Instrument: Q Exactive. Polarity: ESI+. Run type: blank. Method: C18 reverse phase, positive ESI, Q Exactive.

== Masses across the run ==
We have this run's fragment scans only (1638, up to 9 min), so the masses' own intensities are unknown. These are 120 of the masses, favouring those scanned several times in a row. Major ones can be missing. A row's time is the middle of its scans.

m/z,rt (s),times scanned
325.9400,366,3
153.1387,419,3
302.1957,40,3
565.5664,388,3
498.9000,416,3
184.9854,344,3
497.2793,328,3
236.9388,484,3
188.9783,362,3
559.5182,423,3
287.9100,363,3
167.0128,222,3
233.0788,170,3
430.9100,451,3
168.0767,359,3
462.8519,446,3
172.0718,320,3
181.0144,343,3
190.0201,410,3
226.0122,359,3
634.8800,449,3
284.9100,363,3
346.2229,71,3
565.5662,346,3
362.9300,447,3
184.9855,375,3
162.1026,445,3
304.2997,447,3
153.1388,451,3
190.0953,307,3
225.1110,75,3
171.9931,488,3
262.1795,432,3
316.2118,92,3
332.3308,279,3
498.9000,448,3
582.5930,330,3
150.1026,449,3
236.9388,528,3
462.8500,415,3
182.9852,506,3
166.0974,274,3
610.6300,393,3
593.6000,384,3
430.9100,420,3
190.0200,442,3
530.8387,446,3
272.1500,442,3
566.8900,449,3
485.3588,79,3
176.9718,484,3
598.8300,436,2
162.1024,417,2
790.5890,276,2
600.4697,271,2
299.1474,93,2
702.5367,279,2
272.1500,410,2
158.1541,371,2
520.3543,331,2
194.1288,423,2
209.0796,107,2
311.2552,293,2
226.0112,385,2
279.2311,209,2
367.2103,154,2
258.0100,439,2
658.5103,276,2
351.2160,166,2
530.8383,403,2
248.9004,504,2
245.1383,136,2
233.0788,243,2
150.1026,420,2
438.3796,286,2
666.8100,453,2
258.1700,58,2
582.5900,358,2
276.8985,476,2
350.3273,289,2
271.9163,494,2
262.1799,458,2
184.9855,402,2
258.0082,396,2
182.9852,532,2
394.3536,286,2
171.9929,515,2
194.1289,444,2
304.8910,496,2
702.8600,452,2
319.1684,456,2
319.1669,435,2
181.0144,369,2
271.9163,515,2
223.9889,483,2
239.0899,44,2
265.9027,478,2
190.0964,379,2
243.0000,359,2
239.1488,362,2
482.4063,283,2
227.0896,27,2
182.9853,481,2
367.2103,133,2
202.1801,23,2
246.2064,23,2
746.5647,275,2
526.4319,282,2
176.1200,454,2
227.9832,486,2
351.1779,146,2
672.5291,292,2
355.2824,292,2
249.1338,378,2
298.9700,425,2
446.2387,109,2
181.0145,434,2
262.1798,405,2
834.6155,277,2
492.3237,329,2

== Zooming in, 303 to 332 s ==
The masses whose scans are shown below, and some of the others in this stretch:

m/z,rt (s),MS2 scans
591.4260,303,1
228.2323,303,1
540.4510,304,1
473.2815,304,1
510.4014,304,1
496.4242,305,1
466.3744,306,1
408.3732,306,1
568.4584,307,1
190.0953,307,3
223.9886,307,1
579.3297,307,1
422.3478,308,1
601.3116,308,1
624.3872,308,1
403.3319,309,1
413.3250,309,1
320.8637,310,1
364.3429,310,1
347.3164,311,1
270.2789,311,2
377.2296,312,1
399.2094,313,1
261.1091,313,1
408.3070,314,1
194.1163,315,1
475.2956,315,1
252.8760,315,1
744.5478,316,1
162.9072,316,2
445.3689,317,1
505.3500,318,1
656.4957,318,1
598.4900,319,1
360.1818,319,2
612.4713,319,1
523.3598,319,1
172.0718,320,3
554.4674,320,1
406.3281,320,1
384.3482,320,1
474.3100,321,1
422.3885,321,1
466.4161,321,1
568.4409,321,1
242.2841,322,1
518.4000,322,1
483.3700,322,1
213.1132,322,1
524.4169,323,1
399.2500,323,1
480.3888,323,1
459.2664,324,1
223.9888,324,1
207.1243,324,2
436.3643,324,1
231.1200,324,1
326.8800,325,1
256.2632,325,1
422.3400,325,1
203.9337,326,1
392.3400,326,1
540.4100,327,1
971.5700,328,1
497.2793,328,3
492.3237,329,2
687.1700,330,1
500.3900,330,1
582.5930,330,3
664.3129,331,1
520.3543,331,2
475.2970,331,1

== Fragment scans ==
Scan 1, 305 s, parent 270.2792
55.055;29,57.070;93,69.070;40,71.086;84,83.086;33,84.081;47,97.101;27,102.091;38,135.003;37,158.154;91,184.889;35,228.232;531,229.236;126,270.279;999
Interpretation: Ion C17H36NO+, likely [M+H]+ of C17H35NO; structure open.
Assigned peaks: 55.055: C4H7+ | 57.070: C4H9+ | 69.070: C5H9+ | 71.086: C5H11+ | 83.086: C6H11+ | 84.081: C5H10N+ | 97.101: C7H13+ | 102.091: C5H12NO+ | 158.154: C9H20NO+ | 228.232: C14H30NO+ loss of C3H6 | 270.279: precursor

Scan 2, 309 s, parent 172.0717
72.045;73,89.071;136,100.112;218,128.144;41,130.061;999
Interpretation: Ion C6H10N3O3+, likely [M+H]+ of C6H9N3O3; structure open.
Structure candidates for C6H9N3O3 [M+H]+, most likely first: 1-[2-(nitromethylidene)imidazolidin-1-yl]ethanone, CC(=O)N1CCNC1=C[N+](=O)[O-], p=0.11 | none of these, p=0.89
Assigned peaks: 72.045: C3H6NO+ | 89.071: C3H9N2O+ loss of C3HNO2 | 130.061: C4H8N3O2+ loss of C2H2O

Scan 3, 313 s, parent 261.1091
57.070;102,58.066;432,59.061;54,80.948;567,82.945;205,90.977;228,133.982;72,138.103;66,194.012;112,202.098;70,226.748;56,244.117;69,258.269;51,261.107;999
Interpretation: Low-mass fragments fit 59.061 C2H7N2+, 58.066 C3H8N+, 57.070 C4H9+.

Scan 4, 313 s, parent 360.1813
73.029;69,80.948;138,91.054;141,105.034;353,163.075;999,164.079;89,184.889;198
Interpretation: Ion C20H26NO5+, likely [M+NH4]+ of C20H22O5; structure open. Likely class: Benzene and substituted derivatives. This scan alone may not settle the call.
Structure candidates for C20H22O5 [M+NH4]+, most likely first: Di(propylene glycol) dibenzoate, CC(COCC(C)OC(=O)c1ccccc1)OC(=O)c1ccccc1, p=0.27 | 2-(2-benzoyloxypropoxy)propyl benzoate, CC(COC(=O)c1ccccc1)OCC(C)OC(=O)c1ccccc1, p=0.11 | 3-(3-benzoyloxypropoxy)propyl benzoate, O=C(OCCCOCCCOC(=O)c1ccccc1)c1ccccc1, p=0.07 | 2-(1-benzoyloxypropan-2-yloxy)propyl benzoate, CC(COC(=O)c1ccccc1)OC(C)COC(=O)c1ccccc1, p=0.06 | none of these, p=0.49
Assigned peaks: 73.029: C3H5O2+ | 91.054: C7H7+ | 105.034: C7H5O+ | 163.075: C10H11O2+

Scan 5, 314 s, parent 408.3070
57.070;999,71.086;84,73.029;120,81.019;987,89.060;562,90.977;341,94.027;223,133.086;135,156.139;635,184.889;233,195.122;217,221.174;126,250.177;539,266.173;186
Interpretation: Low-mass fragments fit 133.086 C6H13O3+, 89.060 C4H9O2+, 73.029 C3H5O2+, 71.086 C5H11+, 57.070 C4H9+. Possible markers: 89.060 (polyethylene glycol unit).

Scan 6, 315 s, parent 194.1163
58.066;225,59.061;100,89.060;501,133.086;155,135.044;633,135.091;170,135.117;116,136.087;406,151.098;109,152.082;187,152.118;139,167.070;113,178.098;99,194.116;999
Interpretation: Low-mass fragments fit 152.118 C8H14N3+, 135.117 C10H15+, 135.091 C8H11N2+, 89.060 C4H9O2+, 59.061 C2H7N2+, 58.066 C3H8N+. Possible markers: 89.060 (polyethylene glycol unit).

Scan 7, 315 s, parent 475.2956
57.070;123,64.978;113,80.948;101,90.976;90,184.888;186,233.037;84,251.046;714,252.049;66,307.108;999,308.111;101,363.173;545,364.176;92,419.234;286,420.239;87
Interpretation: Ion C28H44O4P+, likely [M+H]+ of C28H43O4P; structure open. Likely class: Organic phosphoric acids and derivatives.
Assigned peaks: 57.070: C4H9+ | 233.037: C12H10O3P+ | 251.046: C12H12O4P+ | 307.108: C16H20O4P+ | 363.173: C20H28O4P+ | 419.234: C24H36O4P+ loss of C4H8

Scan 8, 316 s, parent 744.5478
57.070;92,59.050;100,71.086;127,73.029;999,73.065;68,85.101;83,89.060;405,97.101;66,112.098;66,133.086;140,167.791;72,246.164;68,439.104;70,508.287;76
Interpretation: Ion C37H78NO13+, likely [M+NH4]+ of C37H74O13; structure open. This scan alone may not settle the call.
Structure candidates for C37H74O13 [M+NH4]+, most likely first: CCCCCCCCCCCCCCCOCCOCCOCCOCCOCCOCCOCCOCCOCCOCCOCC(=O)O, p=0.46 | none of these, p=0.54
Assigned peaks: 57.070: C4H9+ | 59.050: C3H7O+ | 71.086: C5H11+ | 73.029: C3H5O2+ | 73.065: C4H9O+ | 85.101: C6H13+ | 89.060: C4H9O2+ | 97.101: C7H13+ | 133.086: C6H13O3+

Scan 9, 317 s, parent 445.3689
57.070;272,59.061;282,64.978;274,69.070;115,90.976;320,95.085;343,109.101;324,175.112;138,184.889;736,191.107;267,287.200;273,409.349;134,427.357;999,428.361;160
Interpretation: Ion C29H49O3+, likely [M+H]+ of C29H48O3; structure open. Likely class: Steroids and steroid derivatives.
Assigned peaks: 57.070: C4H9+ | 69.070: C5H9+ | 95.085: C7H11+ | 109.101: C8H13+ | 175.112: C12H15O+ | 191.107: C12H15O2+ | 287.200: C19H27O2+ | 409.349: C29H45O+ loss of 2 H2O | 427.357: C29H47O2+ loss of H2O

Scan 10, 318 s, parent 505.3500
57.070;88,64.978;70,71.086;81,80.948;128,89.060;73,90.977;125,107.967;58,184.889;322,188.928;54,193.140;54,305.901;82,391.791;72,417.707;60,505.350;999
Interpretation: Best ion formula, uncertain: C30H49O6+. This scan alone may not settle the call.

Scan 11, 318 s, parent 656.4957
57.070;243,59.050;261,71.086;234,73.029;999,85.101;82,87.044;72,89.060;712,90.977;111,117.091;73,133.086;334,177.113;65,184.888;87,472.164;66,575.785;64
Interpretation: Ion C33H70NO11+, likely [M+NH4]+ of C33H66O11; structure open.
Structure candidates for C33H66O11 [M+NH4]+, most likely first: CCCCCCCCCCCCCOCCOCCOCCOCCOCCOCCOCCOCCOCCC(=O)OC, p=0.05 | CCCCCCCCCCCCCOCCOCCOCCOCCOCCOCCOCCOCCOCCOC(C)=O, p=0.05 | CCCCCCCCCCOCCOCCOCCOCCOCCOCCOCCOCCOCCC(=O)OC(C)(C)C, p=0.03 | none of these, p=0.87
Assigned peaks: 57.070: C4H9+ | 59.050: C3H7O+ | 71.086: C5H11+ | 73.029: C3H5O2+ | 85.101: C6H13+ | 87.044: C4H7O2+ | 89.060: C4H9O2+ | 117.091: C6H13O2+ | 133.086: C6H13O3+ | 177.113: C8H17O4+

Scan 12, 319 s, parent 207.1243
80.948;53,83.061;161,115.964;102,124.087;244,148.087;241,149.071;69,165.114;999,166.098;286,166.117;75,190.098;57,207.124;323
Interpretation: Ion C10H15N4O+, likely [M+H]+ of C10H14N4O; structure open.
Assigned peaks: 83.061: C4H7N2+ | 124.087: C6H10N3+ loss of C4H5NO | 148.087: C8H10N3+ loss of C2H5NO | 149.071: C8H9N2O+ loss of C2H6N2 | 165.114: C8H13N4+ loss of C2H2O | 166.098: C8H12N3O+ loss of C2H3N | 190.098: C10H12N3O+ loss of NH3 | 207.124: precursor

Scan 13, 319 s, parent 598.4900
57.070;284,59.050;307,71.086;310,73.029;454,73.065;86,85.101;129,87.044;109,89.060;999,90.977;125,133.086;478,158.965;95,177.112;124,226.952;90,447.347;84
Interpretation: Tentatively CCCCCCCCCCCCCCCOCCOCCOCCOCCOCCOCCOCCOCCO or a related isomer (C31H64O9, [M+NH4]+). Likely class: Organooxygen compounds.
Assigned peaks: 57.070: C4H9+ | 59.050: C3H7O+ | 71.086: C5H11+ | 73.029: C3H5O2+ | 73.065: C4H9O+ | 85.101: C6H13+ | 87.044: C4H7O2+

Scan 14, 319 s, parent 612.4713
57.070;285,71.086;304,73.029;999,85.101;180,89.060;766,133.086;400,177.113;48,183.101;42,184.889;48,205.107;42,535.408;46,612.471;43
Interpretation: Ion C31H66NO10+, likely [M+NH4]+ of C31H62O10; structure open.
Assigned peaks: 57.070: C4H9+ | 71.086: C5H11+ | 73.029: C3H5O2+ | 85.101: C6H13+ | 89.060: C4H9O2+ | 133.086: C6H13O3+ | 177.113: C8H17O4+ | 183.101: C10H15O3+ | 205.107: C9H17O5+ | 612.471: precursor

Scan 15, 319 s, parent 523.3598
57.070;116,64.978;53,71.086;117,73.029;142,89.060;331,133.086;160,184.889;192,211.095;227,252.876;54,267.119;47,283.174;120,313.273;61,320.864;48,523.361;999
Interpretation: Best ion formula, uncertain: C28H52NaO7+.
Assigned peaks: 57.070: C4H9+ | 71.086: C5H11+ | 73.029: C3H5O2+ | 211.095: C9H16NaO4+ | 267.119: C12H20NaO5+ | 283.174: C12H27O7+ | 313.273: C19H37O3+ | 523.361: precursor

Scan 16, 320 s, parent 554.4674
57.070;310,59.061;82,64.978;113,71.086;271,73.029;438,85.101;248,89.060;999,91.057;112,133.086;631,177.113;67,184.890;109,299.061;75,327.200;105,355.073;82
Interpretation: Low-mass fragments fit 89.060 C4H9O2+, 85.101 C6H13+, 73.029 C3H5O2+, 71.086 C5H11+, 59.061 C2H7N2+, 57.070 C4H9+. Possible markers: 89.060 (polyethylene glycol unit).

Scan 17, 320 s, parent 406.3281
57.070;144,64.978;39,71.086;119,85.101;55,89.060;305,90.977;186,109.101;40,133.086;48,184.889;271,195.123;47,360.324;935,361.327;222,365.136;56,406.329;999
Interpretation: Ion C23H45NNaO3+, likely [M+Na]+ of C23H45NO3; structure open. This ion alone may not settle the call.
Assigned peaks: 57.070: C4H9+ | 71.086: C5H11+ | 85.101: C6H13+ | 109.101: C8H13+ | 360.324: C22H43NNaO+ loss of CH2O2 | 406.329: precursor

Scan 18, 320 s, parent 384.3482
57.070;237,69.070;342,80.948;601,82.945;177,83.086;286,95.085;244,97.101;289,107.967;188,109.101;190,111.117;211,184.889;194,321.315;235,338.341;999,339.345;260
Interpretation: Appears at about the same time as scan 17, and the two masses fit one molecule, C23H45NO3, as [M+Na]+ there and [M+H]+ here. So this ion is probably C23H46NO3+.
Assigned peaks: 57.070: C4H9+ | 69.070: C5H9+ | 83.086: C6H11+ | 95.085: C7H11+ | 97.101: C7H13+ | 109.101: C8H13+ | 111.117: C8H15+ | 321.315: C22H41O+ loss of CH5NO2 | 338.341: C22H44NO+ loss of CH2O2

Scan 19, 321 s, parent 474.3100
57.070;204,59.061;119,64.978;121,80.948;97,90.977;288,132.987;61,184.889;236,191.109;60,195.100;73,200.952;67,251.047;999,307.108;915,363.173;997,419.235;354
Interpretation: Low-mass fragments fit 59.061 C2H7N2+, 57.070 C4H9+.

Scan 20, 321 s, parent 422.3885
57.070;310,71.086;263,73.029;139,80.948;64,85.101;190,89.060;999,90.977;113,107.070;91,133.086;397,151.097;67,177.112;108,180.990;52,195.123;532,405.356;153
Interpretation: Low-mass fragments fit 107.070 C4H11O3+, 89.060 C4H9O2+, 85.101 C6H13+, 73.029 C3H5O2+, 71.086 C5H11+, 57.070 C4H9+. Possible markers: 89.060 (polyethylene glycol unit).

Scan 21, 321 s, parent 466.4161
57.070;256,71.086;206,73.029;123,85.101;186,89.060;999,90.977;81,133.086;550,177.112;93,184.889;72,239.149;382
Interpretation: Low-mass fragments fit 89.060 C4H9O2+, 85.101 C6H13+, 73.029 C3H5O2+, 71.086 C5H11+, 57.070 C4H9+. Possible markers: 89.060 (polyethylene glycol unit).

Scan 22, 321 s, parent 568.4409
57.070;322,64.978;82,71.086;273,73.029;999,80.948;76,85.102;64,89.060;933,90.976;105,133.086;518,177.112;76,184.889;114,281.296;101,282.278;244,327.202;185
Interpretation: Ion formula C29H62NO9+; adduct and structure open. This scan alone may not settle the call.
Assigned peaks: 57.070: C4H9+ | 71.086: C5H11+ | 73.029: C3H5O2+ | 85.102: C6H13+ | 89.060: C4H9O2+ | 133.086: C6H13O3+ | 177.112: C8H17O4+ | 282.278: C18H36NO+ | 327.202: C14H31O8+

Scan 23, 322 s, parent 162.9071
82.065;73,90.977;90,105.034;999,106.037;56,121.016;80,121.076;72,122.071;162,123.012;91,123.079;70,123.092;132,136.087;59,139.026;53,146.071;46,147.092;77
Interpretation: No annotation.

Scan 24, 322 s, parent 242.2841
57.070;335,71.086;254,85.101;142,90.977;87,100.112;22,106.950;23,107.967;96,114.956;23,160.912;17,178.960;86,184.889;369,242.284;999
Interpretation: Ion formula C16H36N+; adduct and structure open. Likely class: Organonitrogen compounds. This scan alone may not settle the call.
Assigned peaks: 57.070: C4H9+ | 71.086: C5H11+ | 85.101: C6H13+ | 100.112: C6H14N+ | 242.284: precursor

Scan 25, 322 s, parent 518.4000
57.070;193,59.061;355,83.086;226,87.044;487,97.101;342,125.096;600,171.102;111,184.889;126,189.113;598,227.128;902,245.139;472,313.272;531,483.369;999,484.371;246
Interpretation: Low-mass fragments fit 97.101 C7H13+, 87.044 C4H7O2+, 83.086 C6H11+, 59.061 C2H7N2+, 57.070 C4H9+.

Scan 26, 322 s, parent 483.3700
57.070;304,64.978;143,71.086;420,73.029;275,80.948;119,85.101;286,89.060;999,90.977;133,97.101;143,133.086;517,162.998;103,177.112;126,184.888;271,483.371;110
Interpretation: Best ion formula, uncertain: C26H52NaO6+.
Structure candidates for C26H52O6 [M+Na]+, most likely first: 2-(hydroxymethyl)-6-icosoxyoxane-3,4,5-triol, CCCCCCCCCCCCCCCCCCCCOC1OC(CO)C(O)C(O)C1O, p=0.10 | CC(C)CCCC(C)CCCC(C)CCCC(C)CCOC1OC(CO)C(O)C(O)C1O, p=0.03 | none of these, p=0.87
Assigned peaks: 57.070: C4H9+ | 71.086: C5H11+ | 73.029: C3H5O2+ | 85.101: C6H13+ | 97.101: C7H13+ | 483.371: precursor

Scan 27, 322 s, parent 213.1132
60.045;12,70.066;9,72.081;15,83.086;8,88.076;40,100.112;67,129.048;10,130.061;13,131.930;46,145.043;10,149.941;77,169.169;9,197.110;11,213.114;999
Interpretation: Low-mass fragments fit 88.076 C4H10NO+, 83.086 C6H11+, 72.081 C4H10N+, 70.066 C4H8N+, 60.045 C2H6NO+.

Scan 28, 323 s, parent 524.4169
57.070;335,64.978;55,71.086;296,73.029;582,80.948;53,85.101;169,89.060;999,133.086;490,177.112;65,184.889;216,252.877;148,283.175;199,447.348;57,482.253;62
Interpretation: Ion C27H58NO8+, likely [M+NH4]+ of C27H54O8; structure open. Likely class: Carboxylic acids and derivatives.
Structure candidates for C27H54O8 [M+NH4]+, most likely first: CCCCCCCCCCCCCCOCCOCCOCCOCCOCCOCCOC=O (in silico), p=0.14 | none of these, p=0.86
Assigned peaks: 57.070: C4H9+ | 71.086: C5H11+ | 73.029: C3H5O2+ | 85.101: C6H13+ | 283.175: C12H27O7+

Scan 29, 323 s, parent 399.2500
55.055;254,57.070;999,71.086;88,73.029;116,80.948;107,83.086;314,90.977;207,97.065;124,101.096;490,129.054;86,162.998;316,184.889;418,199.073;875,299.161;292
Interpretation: Tri(butoxyethyl)phosphate, CCCCOCCOP(=O)(OCCOCCCC)OCCOCCCC; C18H39O7P, [M+H]+. No standard was run. Likely class: Organic phosphoric acids and derivatives.
Structure candidates for C18H39O7P [M+H]+, most likely first: Tri(butoxyethyl)phosphate, CCCCOCCOP(=O)(OCCOCCCC)OCCOCCCC, p=0.91 | none of these, p=0.09
Assigned peaks: 55.055: C4H7+ | 57.070: C4H9+ (piece *CCCC) | 71.086: C5H11+ | 73.029: C3H5O2+ | 83.086: C6H11+ | 97.065: C6H9O+ | 101.096: C6H13O+ (piece *CCOCCCC) | 129.054: C6H9O3+ | 199.073: C6H16O5P+ | 299.161: C12H28O6P+ (piece *OP(=O)(OCCOCCCC)OCCOCCCC)

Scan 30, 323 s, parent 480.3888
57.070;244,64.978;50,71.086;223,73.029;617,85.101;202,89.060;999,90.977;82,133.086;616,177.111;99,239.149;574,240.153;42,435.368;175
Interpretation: Ion C25H54NO7+, likely [M+NH4]+ of C25H50O7; structure open. Likely class: Carboxylic acids and derivatives.
Structure candidates for C25H50O7 [M+NH4]+, most likely first: CCCCCCCCCCCCCCOCCOCCOCCOCCOCCOC=O (in silico), p=0.11 | CCCCCCCCCCCCCOCCOCCOCCOCCOCCOC(C)=O, p=0.05 | none of these, p=0.84
Assigned peaks: 57.070: C4H9+ | 71.086: C5H11+ | 73.029: C3H5O2+ | 85.101: C6H13+ | 239.149: C10H23O6+ | 435.368: C24H51O6+ loss of CH3NO

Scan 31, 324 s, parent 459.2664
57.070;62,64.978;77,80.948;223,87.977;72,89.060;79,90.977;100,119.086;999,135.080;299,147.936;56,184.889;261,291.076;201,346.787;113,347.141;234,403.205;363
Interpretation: Neutral losses: C4H8 to 403.205. Low-mass fragments fit 119.086 C9H11+, 89.060 C4H9O2+, 57.070 C4H9+.

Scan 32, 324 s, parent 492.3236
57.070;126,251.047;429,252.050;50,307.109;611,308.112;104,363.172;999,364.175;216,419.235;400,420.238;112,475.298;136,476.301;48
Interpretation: Tentatively bis(2,4-ditert-butylphenyl) hydrogen phosphate, CC(C)(C)c1ccc(OP(=O)(O)Oc2ccc(C(C)(C)C)cc2C(C)(C)C)c(C(C)(C)C)c1 (C28H43O4P, [M+NH4]+). Likely class: Organic phosphoric acids and derivatives.
Structure candidates for C28H43O4P [M+NH4]+, most likely first: bis(2,4-ditert-butylphenyl) hydrogen phosphate, CC(C)(C)c1ccc(OP(=O)(O)Oc2ccc(C(C)(C)C)cc2C(C)(C)C)c(C(C)(C)C)c1, p=0.64 | bis(2,6-ditert-butylphenyl) hydrogen phosphate, CC(C)(C)c1cccc(C(C)(C)C)c1OP(=O)(O)Oc1c(C(C)(C)C)cccc1C(C)(C)C, p=0.04 | bis(3,5-ditert-butylphenyl) hydrogen phosphate, CC(C)(C)c1cc(OP(=O)(O)Oc2cc(C(C)(C)C)cc(C(C)(C)C)c2)cc(C(C)(C)C)c1, p=0.03 | none of these, p=0.29
Assigned peaks: 57.070: C4H9+ | 251.047: C12H12O4P+ | 307.109: C16H20O4P+ | 363.172: C20H28O4P+ | 419.235: C24H36O4P+ loss of C4H11N | 475.298: C28H44O4P+ loss of NH3

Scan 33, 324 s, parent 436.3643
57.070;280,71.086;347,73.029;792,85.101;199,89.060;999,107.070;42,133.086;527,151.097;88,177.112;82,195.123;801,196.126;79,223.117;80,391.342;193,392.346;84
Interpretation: Ion C23H50NO6+, likely [M+NH4]+ of C23H46O6; structure open. Likely class: Carboxylic acids and derivatives.
Structure candidates for C23H46O6 [M+NH4]+, most likely first: CCCCCCCCCCCCCCOCCOCCOCCOCCOC=O (in silico), p=0.21 | none of these, p=0.79
Assigned peaks: 57.070: C4H9+ | 71.086: C5H11+ | 73.029: C3H5O2+ | 85.101: C6H13+ | 107.070: C4H11O3+ | 151.097: C6H15O4+ | 195.123: C8H19O5+ | 223.117: C9H19O6+ | 391.342: C22H47O5+ loss of CH3NO

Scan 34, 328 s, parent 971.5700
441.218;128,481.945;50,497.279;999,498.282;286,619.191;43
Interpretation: Elutes with scan 32, and the two masses fit one molecule, C28H43O4P, as [M+NH4]+ there and [2M+Na]+ here. Tentatively bis(2,4-ditert-butylphenyl) hydrogen phosphate, CC(C)(C)c1ccc(OP(=O)(O)Oc2ccc(C(C)(C)C)cc2C(C)(C)C)c(C(C)(C)C)c1 (C28H43O4P, [2M+Na]+). This ion alone may not settle the call.

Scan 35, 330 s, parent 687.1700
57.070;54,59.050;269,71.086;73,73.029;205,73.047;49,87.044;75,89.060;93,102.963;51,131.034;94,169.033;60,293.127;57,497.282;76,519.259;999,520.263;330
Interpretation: Low-mass fragments fit 89.060 C4H9O2+, 87.044 C4H7O2+, 73.029 C3H5O2+, 71.086 C5H11+, 59.050 C3H7O+, 57.070 C4H9+.

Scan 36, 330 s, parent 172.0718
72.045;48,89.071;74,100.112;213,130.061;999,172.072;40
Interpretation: Ion C6H10N3O3+, likely [M+H]+ of C6H9N3O3; structure open.
Structure candidates for C6H9N3O3 [M+H]+, most likely first: 1-[2-(nitromethylidene)imidazolidin-1-yl]ethanone, CC(=O)N1CCNC1=C[N+](=O)[O-], p=0.11 | none of these, p=0.89
Assigned peaks: 72.045: C3H6NO+ | 89.071: C3H9N2O+ loss of C3HNO2 | 130.061: C4H8N3O2+ loss of C2H2O | 172.072: precursor

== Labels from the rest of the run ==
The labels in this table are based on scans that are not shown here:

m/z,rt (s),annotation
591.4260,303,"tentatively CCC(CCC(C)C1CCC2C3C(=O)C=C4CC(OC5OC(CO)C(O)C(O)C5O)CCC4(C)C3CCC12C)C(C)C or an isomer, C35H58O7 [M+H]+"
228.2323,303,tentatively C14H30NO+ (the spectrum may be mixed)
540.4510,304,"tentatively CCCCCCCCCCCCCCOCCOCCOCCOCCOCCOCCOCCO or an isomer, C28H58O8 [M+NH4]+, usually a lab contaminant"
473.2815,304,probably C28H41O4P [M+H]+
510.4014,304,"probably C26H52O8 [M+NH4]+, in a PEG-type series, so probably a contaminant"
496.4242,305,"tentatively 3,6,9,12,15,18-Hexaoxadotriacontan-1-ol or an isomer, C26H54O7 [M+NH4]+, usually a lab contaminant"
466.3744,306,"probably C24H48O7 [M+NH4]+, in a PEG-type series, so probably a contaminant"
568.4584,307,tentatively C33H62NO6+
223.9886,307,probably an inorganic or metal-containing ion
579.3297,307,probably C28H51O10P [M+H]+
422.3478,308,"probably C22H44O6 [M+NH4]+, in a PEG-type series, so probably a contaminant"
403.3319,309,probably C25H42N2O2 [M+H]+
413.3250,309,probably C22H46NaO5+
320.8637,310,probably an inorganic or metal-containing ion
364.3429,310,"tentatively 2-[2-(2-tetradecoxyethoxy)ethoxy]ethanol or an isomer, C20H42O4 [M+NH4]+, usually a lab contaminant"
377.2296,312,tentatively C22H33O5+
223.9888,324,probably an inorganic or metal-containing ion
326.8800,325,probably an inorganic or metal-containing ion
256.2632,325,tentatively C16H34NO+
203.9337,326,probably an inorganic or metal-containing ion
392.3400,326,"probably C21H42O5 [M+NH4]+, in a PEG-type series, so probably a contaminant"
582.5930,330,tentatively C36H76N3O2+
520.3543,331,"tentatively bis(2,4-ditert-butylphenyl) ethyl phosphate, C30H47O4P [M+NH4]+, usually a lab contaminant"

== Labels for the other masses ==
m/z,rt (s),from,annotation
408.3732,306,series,"likely a PEG-type polymer or detergent, in a series with steps of C2H4O"
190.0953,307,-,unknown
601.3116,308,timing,probably [M+Na]+ of the molecule that gives 579.3297 (C28H51O10P)
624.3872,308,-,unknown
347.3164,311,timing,"probably [M+H]+ of the molecule that gives 364.3429 (tentatively 2-[2-(2-tetradecoxyethoxy)ethoxy]ethanol or an isomer), usually a lab contaminant"
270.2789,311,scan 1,probably C17H35NO [M+H]+
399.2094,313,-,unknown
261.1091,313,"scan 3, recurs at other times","unknown (perhaps background, or a peak's tail)"
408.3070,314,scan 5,unknown
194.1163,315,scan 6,unknown
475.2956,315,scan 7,probably C28H43O4P [M+H]+
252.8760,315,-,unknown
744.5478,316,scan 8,probably C37H74O13 [M+NH4]+
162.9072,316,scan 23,unknown
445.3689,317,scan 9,probably C29H48O3 [M+H]+
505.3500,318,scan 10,tentatively C30H49O6+
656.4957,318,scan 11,"probably C33H66O11 [M+NH4]+, in a PEG-type series, so probably a contaminant"
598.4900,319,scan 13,"tentatively CCCCCCCCCCCCCCCOCCOCCOCCOCCOCCOCCOCCOCCO or an isomer, C31H64O9 [M+NH4]+, usually a lab contaminant"
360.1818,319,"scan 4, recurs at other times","probably C20H22O5 [M+NH4]+ (perhaps background, or a peak's tail)"
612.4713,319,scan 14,"probably C31H62O10 [M+NH4]+, in a PEG-type series, so probably a contaminant"
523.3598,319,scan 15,tentatively C28H52NaO7+
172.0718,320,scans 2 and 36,probably C6H9N3O3 [M+H]+
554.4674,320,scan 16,unknown
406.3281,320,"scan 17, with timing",probably [M+Na]+ of the molecule that gives 384.3482 (C23H45NO3)
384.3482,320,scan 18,probably C23H45NO3 [M+H]+
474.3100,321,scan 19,unknown
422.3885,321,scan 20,unknown
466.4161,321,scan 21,unknown
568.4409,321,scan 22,"probably C29H62NO9+, in a PEG-type series, so probably a contaminant"
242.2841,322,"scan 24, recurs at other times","probably C16H36N+ (perhaps background, or a peak's tail)"
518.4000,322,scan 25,unknown
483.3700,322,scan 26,tentatively C26H52NaO6+
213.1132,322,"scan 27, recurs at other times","unknown (perhaps background, or a peak's tail)"
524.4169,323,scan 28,"probably C27H54O8 [M+NH4]+, in a PEG-type series, so probably a contaminant"
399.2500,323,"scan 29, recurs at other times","Tri(butoxyethyl)phosphate, C18H39O7P [M+H]+, usually a lab contaminant (perhaps background, or a peak's tail)"
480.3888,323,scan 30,"probably C25H50O7 [M+NH4]+, in a PEG-type series, so probably a contaminant"
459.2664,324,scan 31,unknown
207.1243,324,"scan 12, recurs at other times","probably C10H14N4O [M+H]+ (perhaps background, or a peak's tail)"
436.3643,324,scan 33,"probably C23H46O6 [M+NH4]+, in a PEG-type series, so probably a contaminant"
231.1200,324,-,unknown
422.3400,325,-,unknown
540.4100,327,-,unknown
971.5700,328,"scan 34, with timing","probably [2M+Na]+ of the molecule that gives 492.3237 (C28H43O4P), usually a lab contaminant"
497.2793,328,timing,"probably [M+Na]+ of the molecule that gives 492.3237 (C28H43O4P), usually a lab contaminant"
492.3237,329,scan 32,"tentatively bis(2,4-ditert-butylphenyl) hydrogen phosphate, C28H43O4P [M+NH4]+, usually a lab contaminant"
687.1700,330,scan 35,unknown
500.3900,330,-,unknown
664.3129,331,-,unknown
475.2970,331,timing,"probably [M+H]+ of the molecule that gives 492.3237 (C28H43O4P), usually a lab contaminant"

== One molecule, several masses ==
- At 307 s, 2 masses probably come from one molecule, C28H51O10P: 579.3297 [M+H]+ and 601.3116 [M+Na]+.
- At 310 s, 2 masses probably come from one molecule, tentatively 2-[2-(2-tetradecoxyethoxy)ethoxy]ethanol or an isomer (C20H42O4), usually a lab contaminant: 364.3429 [M+NH4]+ and 347.3164 [M+H]+.
- At 320 s, 2 masses probably come from one molecule, C23H45NO3: 384.3482 [M+H]+ and 406.3281 [M+Na]+.
- At 329 s, 4 masses probably come from one molecule, tentatively bis(2,4-ditert-butylphenyl) hydrogen phosphate (C28H43O4P), usually a lab contaminant: 492.3237 [M+NH4]+, 475.2970 [M+H]+, 497.2793 [M+Na]+ and 971.5700 [2M+Na]+.